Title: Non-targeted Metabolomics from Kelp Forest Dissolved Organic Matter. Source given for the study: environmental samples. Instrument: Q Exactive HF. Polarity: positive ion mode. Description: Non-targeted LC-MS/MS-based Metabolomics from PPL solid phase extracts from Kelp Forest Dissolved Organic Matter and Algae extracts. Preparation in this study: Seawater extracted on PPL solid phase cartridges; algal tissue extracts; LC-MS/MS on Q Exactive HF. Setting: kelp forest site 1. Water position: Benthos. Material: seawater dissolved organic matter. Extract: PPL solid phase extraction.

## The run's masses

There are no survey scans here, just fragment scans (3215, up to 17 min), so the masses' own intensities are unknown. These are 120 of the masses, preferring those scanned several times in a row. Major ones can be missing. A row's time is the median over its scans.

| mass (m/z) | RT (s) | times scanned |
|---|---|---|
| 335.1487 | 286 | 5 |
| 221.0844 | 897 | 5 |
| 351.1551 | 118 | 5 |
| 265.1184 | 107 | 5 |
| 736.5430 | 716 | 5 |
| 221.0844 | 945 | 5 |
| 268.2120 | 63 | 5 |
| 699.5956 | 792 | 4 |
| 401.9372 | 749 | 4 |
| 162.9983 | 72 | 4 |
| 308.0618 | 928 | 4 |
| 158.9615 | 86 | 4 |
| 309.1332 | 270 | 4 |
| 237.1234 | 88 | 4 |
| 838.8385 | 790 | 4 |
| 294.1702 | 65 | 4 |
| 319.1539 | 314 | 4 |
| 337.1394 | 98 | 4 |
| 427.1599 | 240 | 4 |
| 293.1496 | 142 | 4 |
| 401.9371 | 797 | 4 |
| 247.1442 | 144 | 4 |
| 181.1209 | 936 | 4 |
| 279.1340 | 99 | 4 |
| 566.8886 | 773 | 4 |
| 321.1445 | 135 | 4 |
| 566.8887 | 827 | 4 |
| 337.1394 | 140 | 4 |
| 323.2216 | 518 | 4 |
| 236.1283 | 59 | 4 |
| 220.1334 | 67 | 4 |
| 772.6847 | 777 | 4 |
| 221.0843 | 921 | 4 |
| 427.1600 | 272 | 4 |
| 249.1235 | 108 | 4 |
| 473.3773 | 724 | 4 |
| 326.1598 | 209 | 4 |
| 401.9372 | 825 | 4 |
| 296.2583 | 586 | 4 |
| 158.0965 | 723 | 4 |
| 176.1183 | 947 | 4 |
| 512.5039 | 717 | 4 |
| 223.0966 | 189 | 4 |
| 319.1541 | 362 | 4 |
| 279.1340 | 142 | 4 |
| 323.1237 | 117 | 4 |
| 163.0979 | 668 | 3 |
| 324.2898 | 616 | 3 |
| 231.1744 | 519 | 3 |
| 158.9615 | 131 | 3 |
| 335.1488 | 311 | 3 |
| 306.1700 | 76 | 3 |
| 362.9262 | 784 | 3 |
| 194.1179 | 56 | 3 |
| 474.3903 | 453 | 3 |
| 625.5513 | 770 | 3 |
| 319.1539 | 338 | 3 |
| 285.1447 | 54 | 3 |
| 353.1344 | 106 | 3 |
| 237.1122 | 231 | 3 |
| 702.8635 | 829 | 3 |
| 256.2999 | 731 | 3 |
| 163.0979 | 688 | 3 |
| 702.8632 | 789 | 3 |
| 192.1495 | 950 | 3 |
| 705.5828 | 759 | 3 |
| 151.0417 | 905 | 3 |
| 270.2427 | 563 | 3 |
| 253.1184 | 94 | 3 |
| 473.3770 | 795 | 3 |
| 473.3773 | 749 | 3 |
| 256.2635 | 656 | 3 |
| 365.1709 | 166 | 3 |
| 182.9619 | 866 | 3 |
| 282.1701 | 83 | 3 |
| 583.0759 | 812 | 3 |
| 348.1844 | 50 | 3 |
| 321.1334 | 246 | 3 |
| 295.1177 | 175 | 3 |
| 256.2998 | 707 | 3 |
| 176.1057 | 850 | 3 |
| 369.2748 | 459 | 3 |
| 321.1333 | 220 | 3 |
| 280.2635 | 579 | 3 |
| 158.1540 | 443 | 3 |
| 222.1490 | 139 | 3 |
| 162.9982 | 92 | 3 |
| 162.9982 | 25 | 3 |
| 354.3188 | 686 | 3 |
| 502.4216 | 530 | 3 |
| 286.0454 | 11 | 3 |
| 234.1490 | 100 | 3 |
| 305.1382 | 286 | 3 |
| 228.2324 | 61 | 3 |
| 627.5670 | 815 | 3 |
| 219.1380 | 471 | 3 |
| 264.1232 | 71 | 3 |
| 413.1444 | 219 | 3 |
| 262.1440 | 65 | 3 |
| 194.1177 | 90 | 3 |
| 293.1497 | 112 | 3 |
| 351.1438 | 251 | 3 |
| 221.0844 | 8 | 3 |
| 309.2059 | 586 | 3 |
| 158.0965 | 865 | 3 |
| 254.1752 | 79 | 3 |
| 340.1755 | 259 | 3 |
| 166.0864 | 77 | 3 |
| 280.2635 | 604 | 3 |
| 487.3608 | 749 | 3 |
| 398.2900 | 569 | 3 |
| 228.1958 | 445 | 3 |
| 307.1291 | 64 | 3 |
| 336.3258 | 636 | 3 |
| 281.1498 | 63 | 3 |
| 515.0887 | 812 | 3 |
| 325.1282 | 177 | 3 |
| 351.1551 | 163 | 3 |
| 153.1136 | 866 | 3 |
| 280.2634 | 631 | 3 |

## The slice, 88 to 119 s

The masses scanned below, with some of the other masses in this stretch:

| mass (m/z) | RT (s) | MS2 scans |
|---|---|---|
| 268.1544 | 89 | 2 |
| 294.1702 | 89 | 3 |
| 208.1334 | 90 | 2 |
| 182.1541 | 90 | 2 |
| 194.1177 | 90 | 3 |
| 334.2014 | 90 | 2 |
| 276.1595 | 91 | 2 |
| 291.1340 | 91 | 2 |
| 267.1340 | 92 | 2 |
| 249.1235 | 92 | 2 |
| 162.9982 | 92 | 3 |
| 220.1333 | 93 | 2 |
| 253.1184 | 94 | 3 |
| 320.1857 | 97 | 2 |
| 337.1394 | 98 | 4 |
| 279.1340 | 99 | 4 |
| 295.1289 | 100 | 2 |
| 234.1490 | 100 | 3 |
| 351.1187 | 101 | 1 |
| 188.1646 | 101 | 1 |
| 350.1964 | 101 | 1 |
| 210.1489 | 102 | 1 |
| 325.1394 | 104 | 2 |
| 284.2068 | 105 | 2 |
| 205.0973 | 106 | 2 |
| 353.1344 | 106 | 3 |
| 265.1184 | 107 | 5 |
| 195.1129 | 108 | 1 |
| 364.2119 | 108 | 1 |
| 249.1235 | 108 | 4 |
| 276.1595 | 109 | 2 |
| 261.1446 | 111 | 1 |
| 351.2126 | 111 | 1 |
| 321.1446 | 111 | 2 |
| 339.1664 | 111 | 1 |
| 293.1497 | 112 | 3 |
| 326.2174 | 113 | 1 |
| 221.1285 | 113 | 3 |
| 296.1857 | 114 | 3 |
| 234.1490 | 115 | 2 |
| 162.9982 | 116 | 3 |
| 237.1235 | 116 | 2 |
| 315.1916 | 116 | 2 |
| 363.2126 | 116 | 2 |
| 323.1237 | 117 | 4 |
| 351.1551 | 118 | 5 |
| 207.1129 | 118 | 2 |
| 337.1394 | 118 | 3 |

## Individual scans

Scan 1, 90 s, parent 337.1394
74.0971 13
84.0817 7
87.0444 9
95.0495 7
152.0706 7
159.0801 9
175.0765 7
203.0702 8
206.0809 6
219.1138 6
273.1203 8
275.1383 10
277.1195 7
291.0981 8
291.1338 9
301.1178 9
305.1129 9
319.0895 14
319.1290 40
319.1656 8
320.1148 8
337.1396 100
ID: C16H21N2O6+; most likely C16H20N2O6 as [M+H]+. No structure assigned.
Assigned peaks:
74.0971 = C4H12N+
84.0817 = C5H10N+
87.0444 = C4H7O2+
95.0495 = C6H7O+
152.0706 = C8H10NO2+
159.0801 = C11H11O+
175.0765 = C11H11O2+
203.0702 = C12H11O3+
206.0809 = C11H12NO3+
219.1138 = C12H15N2O2+
277.1195 = C14H17N2O4+ loss of C2H4O2
291.0981 = C14H15N2O5+ loss of C2H6O
319.1290 = C16H19N2O5+ loss of H2O
320.1148 = C16H18NO6+ loss of NH3
337.1396 = C16H21N2O6+ precursor

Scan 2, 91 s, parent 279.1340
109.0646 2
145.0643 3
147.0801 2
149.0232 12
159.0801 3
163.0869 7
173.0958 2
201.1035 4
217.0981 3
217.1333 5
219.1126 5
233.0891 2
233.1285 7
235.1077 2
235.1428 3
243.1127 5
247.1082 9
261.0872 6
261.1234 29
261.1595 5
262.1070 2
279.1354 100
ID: C14H19N2O4+; most likely C14H18N2O4 as [M+H]+. No structure assigned.
Assigned peaks:
109.0646 = C7H9O+
145.0643 = C10H9O+
147.0801 = C10H11O+
149.0232 = C8H5O3+
159.0801 = C11H11O+
163.0869 = C9H11N2O+
173.0958 = C12H13O+
201.1035 = C12H13N2O+ loss of C2H6O3
217.0981 = C12H13N2O2+ loss of C2H6O2
217.1333 = C13H17N2O+ loss of CH2O3
219.1126 = C12H15N2O2+ loss of C2H4O2
233.1285 = C13H17N2O2+ loss of CH2O2
235.1077 = C12H15N2O3+ loss of C2H4O
243.1127 = C14H15N2O2+ loss of 2 H2O
247.1082 = C13H15N2O3+ loss of CH4O
261.1234 = C14H17N2O3+ loss of H2O
279.1354 = C14H19N2O4+ precursor

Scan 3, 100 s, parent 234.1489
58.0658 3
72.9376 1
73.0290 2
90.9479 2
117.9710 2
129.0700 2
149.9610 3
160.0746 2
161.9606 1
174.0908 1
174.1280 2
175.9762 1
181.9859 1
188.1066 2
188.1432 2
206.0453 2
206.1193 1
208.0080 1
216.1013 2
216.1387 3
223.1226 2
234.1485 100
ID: Ion formula C14H20NO2+; adduct and structure open.

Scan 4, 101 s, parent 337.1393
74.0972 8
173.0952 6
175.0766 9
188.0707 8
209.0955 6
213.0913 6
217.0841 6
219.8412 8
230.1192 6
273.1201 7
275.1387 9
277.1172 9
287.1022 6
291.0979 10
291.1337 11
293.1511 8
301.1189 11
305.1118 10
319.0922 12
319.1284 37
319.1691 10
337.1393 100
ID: C16H21N2O6+; most likely C16H20N2O6 as [M+H]+. No structure assigned.

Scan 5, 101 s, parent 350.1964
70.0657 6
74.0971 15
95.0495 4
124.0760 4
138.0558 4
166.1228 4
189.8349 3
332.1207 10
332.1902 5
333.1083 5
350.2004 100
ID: Low-mass fragments fit 166.1228 C10H16NO+, 138.0558 C7H8NO2+, 124.0760 C7H10NO+, 95.0495 C6H7O+, 74.0971 C4H12N+, 70.0657 C4H8N+. Often a marker: 70.0657 (proline immonium); isomers are possible.

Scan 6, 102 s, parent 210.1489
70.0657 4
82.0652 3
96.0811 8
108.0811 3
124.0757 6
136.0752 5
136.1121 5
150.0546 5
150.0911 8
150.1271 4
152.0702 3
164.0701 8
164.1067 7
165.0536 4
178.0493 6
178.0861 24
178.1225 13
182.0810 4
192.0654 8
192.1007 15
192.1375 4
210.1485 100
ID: C12H20NO2+; most likely C12H19NO2 as [M+H]+. No structure assigned.

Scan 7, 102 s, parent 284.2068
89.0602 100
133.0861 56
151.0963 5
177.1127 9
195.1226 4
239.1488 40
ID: Tentatively 3,6,9,12,15-Pentaoxaheptadecan-1-ol, CCOCCOCCOCCOCCOCCO (C12H26O6, [M+NH4]+). Likely class: Organooxygen compounds.
Candidates for C12H26O6 [M+NH4]+, with the chance of each:
3,6,9,12,15-Pentaoxaheptadecan-1-ol, CCOCCOCCOCCOCCOCCO (0.53)
not listed (0.47)
Assigned peaks:
89.0602 = C4H9O2+
133.0861 = C6H13O3+
151.0963 = C6H15O4+
239.1488 = C10H23O6+ loss of C2H7N

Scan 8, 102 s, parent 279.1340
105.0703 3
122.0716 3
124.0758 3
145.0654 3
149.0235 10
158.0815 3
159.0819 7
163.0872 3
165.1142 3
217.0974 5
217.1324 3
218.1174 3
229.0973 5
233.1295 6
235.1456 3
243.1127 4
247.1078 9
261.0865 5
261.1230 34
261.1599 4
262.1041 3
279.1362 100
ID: Ion formula C14H19N2O4+; adduct and structure open.
Assigned peaks:
105.0703 = C8H9+
124.0758 = C7H10NO+
145.0654 = C10H9O+
149.0235 = C8H5O3+
158.0815 = C7H12NO3+
159.0819 = C11H11O+
163.0872 = C9H11N2O+
217.0974 = C12H13N2O2+ loss of C2H6O2
218.1174 = C13H16NO2+ loss of CH3NO2
229.0973 = C13H13N2O2+
233.1295 = C13H17N2O2+ loss of CH2O2
235.1456 = C13H19N2O2+ loss of CO2
243.1127 = C14H15N2O2+ loss of 2 H2O
247.1078 = C13H15N2O3+ loss of CH4O
279.1362 = C14H19N2O4+ precursor

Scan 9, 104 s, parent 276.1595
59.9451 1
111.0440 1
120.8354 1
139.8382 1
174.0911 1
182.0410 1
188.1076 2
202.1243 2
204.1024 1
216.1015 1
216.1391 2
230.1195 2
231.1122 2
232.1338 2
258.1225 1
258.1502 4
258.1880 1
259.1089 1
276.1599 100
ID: C16H22NO3+; most likely C16H21NO3 as [M+H]+. No structure assigned.

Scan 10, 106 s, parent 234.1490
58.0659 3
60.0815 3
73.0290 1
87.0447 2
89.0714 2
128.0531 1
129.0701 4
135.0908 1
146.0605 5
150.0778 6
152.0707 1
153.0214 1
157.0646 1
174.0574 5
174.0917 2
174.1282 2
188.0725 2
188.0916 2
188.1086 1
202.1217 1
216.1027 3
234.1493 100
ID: Ion formula C14H20NO2+; adduct and structure open.

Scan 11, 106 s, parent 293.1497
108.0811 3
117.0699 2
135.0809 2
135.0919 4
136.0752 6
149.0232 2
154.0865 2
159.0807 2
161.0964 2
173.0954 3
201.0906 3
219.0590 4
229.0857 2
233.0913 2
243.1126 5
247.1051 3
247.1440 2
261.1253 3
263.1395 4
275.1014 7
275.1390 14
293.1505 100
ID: C15H21N2O4+; most likely C15H20N2O4 as [M+H]+. No structure assigned.
Assigned peaks:
108.0811 = C7H10N+
117.0699 = C9H9+
135.0809 = C9H11O+
135.0919 = C8H11N2+
136.0752 = C8H10NO+
149.0232 = C8H5O3+
154.0865 = C8H12NO2+
159.0807 = C11H11O+
161.0964 = C11H13O+
229.0857 = C14H13O3+
243.1126 = C14H15N2O2+
247.1440 = C14H19N2O2+ loss of CH2O2
263.1395 = C14H19N2O3+ loss of CH2O
275.1390 = C15H19N2O3+ loss of H2O
293.1505 = C15H21N2O4+ precursor

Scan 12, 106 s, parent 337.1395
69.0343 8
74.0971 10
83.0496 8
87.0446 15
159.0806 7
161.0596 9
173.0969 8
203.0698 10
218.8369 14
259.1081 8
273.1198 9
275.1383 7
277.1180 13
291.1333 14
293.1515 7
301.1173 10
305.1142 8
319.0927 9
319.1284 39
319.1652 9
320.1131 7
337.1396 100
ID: Tentative composition C16H21N2O6+.

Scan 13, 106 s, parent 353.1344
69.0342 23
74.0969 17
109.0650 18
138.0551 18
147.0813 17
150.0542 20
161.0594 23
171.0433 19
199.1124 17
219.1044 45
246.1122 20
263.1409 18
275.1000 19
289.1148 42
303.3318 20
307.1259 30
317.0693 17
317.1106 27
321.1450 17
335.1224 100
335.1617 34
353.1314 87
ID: Tentative composition C16H21N2O7+. A better scan would help confirm this.

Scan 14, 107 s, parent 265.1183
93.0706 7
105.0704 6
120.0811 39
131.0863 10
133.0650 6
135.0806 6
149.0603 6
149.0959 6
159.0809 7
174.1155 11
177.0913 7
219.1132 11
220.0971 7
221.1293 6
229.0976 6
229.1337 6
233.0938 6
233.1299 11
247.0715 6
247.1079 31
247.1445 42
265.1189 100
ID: Ion formula C13H17N2O4+; adduct and structure open. A better scan would help confirm this.
Assigned peaks:
93.0706 = C7H9+
105.0704 = C8H9+
120.0811 = C8H10N+
131.0863 = C10H11+
133.0650 = C9H9O+
135.0806 = C9H11O+
149.0603 = C9H9O2+
149.0959 = C10H13O+
159.0809 = C11H11O+
174.1155 = C11H14N2+•
177.0913 = C11H13O2+ loss of C2H4N2O2
219.1132 = C12H15N2O2+ loss of CH2O2
220.0971 = C12H14NO3+ loss of CH3NO
221.1293 = C12H17N2O2+ loss of CO2
229.0976 = C13H13N2O2+ loss of 2 H2O
233.0938 = C12H13N2O3+ loss of CH4O
247.1079 = C13H15N2O3+ loss of H2O
265.1189 = C13H17N2O4+ precursor

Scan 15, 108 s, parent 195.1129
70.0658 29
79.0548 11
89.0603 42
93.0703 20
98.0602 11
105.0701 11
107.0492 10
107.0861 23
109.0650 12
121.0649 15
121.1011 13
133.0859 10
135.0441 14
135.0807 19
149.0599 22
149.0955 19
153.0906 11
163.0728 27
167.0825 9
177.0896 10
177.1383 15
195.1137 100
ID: C10H15N2O2+; most likely C10H14N2O2 as [M+H]+. No structure assigned.
Assigned peaks:
70.0658 = C4H8N+
79.0548 = C6H7+
93.0703 = C7H9+
98.0602 = C5H8NO+ loss of C5H7NO
105.0701 = C8H9+ loss of C2H6N2O2
107.0492 = C7H7O+ loss of C3H8N2O
107.0861 = C8H11+ loss of C2H4N2O2
109.0650 = C7H9O+ loss of C3H6N2O
121.0649 = C8H9O+ loss of C2H6N2O
121.1011 = C9H13+ loss of CH2N2O2
135.0441 = C8H7O2+ loss of C2H8N2
135.0807 = C9H11O+ loss of CH4N2O
149.0599 = C9H9O2+ loss of CH6N2
153.0906 = C9H13O2+ loss of CH2N2
167.0825 = C8H11N2O2+ loss of C2H4
195.1137 = C10H15N2O2+ precursor

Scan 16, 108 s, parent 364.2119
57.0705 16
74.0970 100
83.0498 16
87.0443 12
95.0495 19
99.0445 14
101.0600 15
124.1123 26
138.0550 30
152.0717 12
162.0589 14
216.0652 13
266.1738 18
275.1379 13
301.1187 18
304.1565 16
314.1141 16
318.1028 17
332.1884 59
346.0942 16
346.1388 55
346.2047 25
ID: Low-mass fragments fit 138.0550 C7H8NO2+, 124.1123 C8H14N+, 101.0600 C5H9O2+, 99.0445 C5H7O2+, 95.0495 C6H7O+, 87.0443 C4H7O2+, 83.0498 C5H7O+, 74.0970 C4H12N+, 57.0705 C4H9+.

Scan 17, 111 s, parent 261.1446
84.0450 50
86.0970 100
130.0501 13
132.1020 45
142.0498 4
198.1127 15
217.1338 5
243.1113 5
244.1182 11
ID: C11H20N2O5, seen as [M+H]+. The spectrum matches gamma-Glutamylleucine, C(=O)(O)C(N)CCC(=O)NC(CC(C)C)C(=O)O (MSI level 2). No standard was run, so an isomer is possible.
Assigned peaks:
84.0450 = C4H6NO+
86.0970 = C5H12N+
130.0501 = C5H8NO3+
132.1020 = C6H14NO2+
142.0498 = C6H8NO3+
198.1127 = C10H16NO3+ loss of CH5NO2
244.1182 = C11H18NO5+ loss of NH3

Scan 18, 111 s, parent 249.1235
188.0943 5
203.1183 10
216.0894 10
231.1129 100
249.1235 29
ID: C13H17N2O3+; most likely C13H16N2O3 as [M+H]+. No structure assigned.
Candidates for C13H16N2O3 [M+H]+, with the chance of each:
CC1=C(N2CC2)C(=O)C(CCO)=C(N2CC2)C1=O (0.07)
Cc1c(CO)c2c(n1C)C(=O)C=C(N(C)C)C2=O (0.07)
not listed (0.86)
Assigned peaks:
203.1183 = C12H15N2O+ loss of CH2O2
216.0894 = C12H12N2O2+•
231.1129 = C13H15N2O2+ loss of H2O
249.1235 = C13H17N2O3+ precursor

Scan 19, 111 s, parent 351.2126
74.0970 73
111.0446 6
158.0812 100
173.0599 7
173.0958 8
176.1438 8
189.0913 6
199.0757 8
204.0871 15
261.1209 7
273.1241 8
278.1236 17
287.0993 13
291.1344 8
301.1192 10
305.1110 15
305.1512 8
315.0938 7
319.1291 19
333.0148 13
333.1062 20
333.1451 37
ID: Low-mass fragments fit 158.0812 C7H12NO3+, 111.0446 C6H7O2+, 74.0970 C4H12N+.

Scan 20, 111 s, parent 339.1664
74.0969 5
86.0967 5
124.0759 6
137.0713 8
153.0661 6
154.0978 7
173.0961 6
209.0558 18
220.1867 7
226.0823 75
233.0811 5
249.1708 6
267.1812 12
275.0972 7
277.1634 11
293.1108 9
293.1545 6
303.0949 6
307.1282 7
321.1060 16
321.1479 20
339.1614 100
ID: Formula candidates: C15H23N4O5+ 0.18. Low-mass fragments fit 173.0961 C12H13O+, 154.0978 C7H12N3O+, 153.0661 C7H9N2O2+, 137.0713 C7H9N2O+, 124.0759 C7H10NO+, 86.0967 C5H12N+, 74.0969 C4H12N+.

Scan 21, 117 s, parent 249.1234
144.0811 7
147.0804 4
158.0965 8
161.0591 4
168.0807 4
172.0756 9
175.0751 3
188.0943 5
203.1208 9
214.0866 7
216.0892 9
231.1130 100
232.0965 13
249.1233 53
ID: Ion formula C13H17N2O3+; adduct and structure open.
Assigned peaks:
144.0811 = C10H10N+
158.0965 = C11H12N+ loss of C2H5NO3
172.0756 = C11H10NO+ loss of C2H7NO2
214.0866 = C13H12NO2+ loss of H2O + NH3
231.1130 = C13H15N2O2+ loss of H2O
232.0965 = C13H14NO3+ loss of NH3
249.1233 = C13H17N2O3+ precursor

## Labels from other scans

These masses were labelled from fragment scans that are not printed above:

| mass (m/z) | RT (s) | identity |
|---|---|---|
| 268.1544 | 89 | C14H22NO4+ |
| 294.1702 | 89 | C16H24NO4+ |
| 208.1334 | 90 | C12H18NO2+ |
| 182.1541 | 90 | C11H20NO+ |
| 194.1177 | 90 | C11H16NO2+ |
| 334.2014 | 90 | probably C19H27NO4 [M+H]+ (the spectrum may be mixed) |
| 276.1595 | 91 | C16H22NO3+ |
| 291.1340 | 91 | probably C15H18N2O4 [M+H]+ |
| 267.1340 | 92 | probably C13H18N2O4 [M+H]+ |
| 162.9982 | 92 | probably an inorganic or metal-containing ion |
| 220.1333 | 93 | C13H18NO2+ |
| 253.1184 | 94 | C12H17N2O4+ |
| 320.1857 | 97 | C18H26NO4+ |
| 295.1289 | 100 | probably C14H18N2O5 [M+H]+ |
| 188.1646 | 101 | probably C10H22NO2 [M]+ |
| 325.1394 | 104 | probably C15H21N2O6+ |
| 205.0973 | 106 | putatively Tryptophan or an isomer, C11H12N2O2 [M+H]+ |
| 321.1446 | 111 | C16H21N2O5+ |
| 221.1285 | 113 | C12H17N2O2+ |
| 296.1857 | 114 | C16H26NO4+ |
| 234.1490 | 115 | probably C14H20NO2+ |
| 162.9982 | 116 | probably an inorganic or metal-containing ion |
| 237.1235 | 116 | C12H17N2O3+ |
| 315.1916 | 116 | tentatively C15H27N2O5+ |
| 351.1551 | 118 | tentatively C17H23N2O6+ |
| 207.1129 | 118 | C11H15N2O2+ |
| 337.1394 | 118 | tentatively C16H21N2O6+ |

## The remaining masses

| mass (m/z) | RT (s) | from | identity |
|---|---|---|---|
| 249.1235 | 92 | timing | probably [M+H-H2O]+ of the molecule that gives 267.1340 (C13H18N2O4) |
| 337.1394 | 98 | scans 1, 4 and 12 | probably C16H20N2O6 [M+H]+ |
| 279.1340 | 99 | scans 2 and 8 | probably C14H18N2O4 [M+H]+ |
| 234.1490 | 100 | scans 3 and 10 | probably C14H20NO2+ |
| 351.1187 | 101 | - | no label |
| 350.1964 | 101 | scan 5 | no label |
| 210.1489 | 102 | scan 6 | probably C12H19NO2 [M+H]+ |
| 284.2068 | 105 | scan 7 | tentatively 3,6,9,12,15-Pentaoxaheptadecan-1-ol, C12H26O6 [M+NH4]+, usually a lab contaminant |
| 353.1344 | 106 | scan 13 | tentatively C16H21N2O7+ |
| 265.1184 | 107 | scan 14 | probably C13H17N2O4+ |
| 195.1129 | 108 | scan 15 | probably C10H14N2O2 [M+H]+ |
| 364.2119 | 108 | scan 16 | no label |
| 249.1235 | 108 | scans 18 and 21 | probably C13H16N2O3 [M+H]+ |
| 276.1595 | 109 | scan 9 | probably C16H21NO3 [M+H]+ |
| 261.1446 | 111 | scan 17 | putatively gamma-Glutamylleucine or an isomer, C11H20N2O5 [M+H]+ |
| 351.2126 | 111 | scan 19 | no label |
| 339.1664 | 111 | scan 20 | no label |
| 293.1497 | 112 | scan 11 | probably C15H20N2O4 [M+H]+ |
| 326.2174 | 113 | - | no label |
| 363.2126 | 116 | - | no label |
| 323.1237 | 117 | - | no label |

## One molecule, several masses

- At 92 s, 2 masses probably come from one molecule, C13H18N2O4: 267.1340 [M+H]+ and 249.1235 [M+H-H2O]+.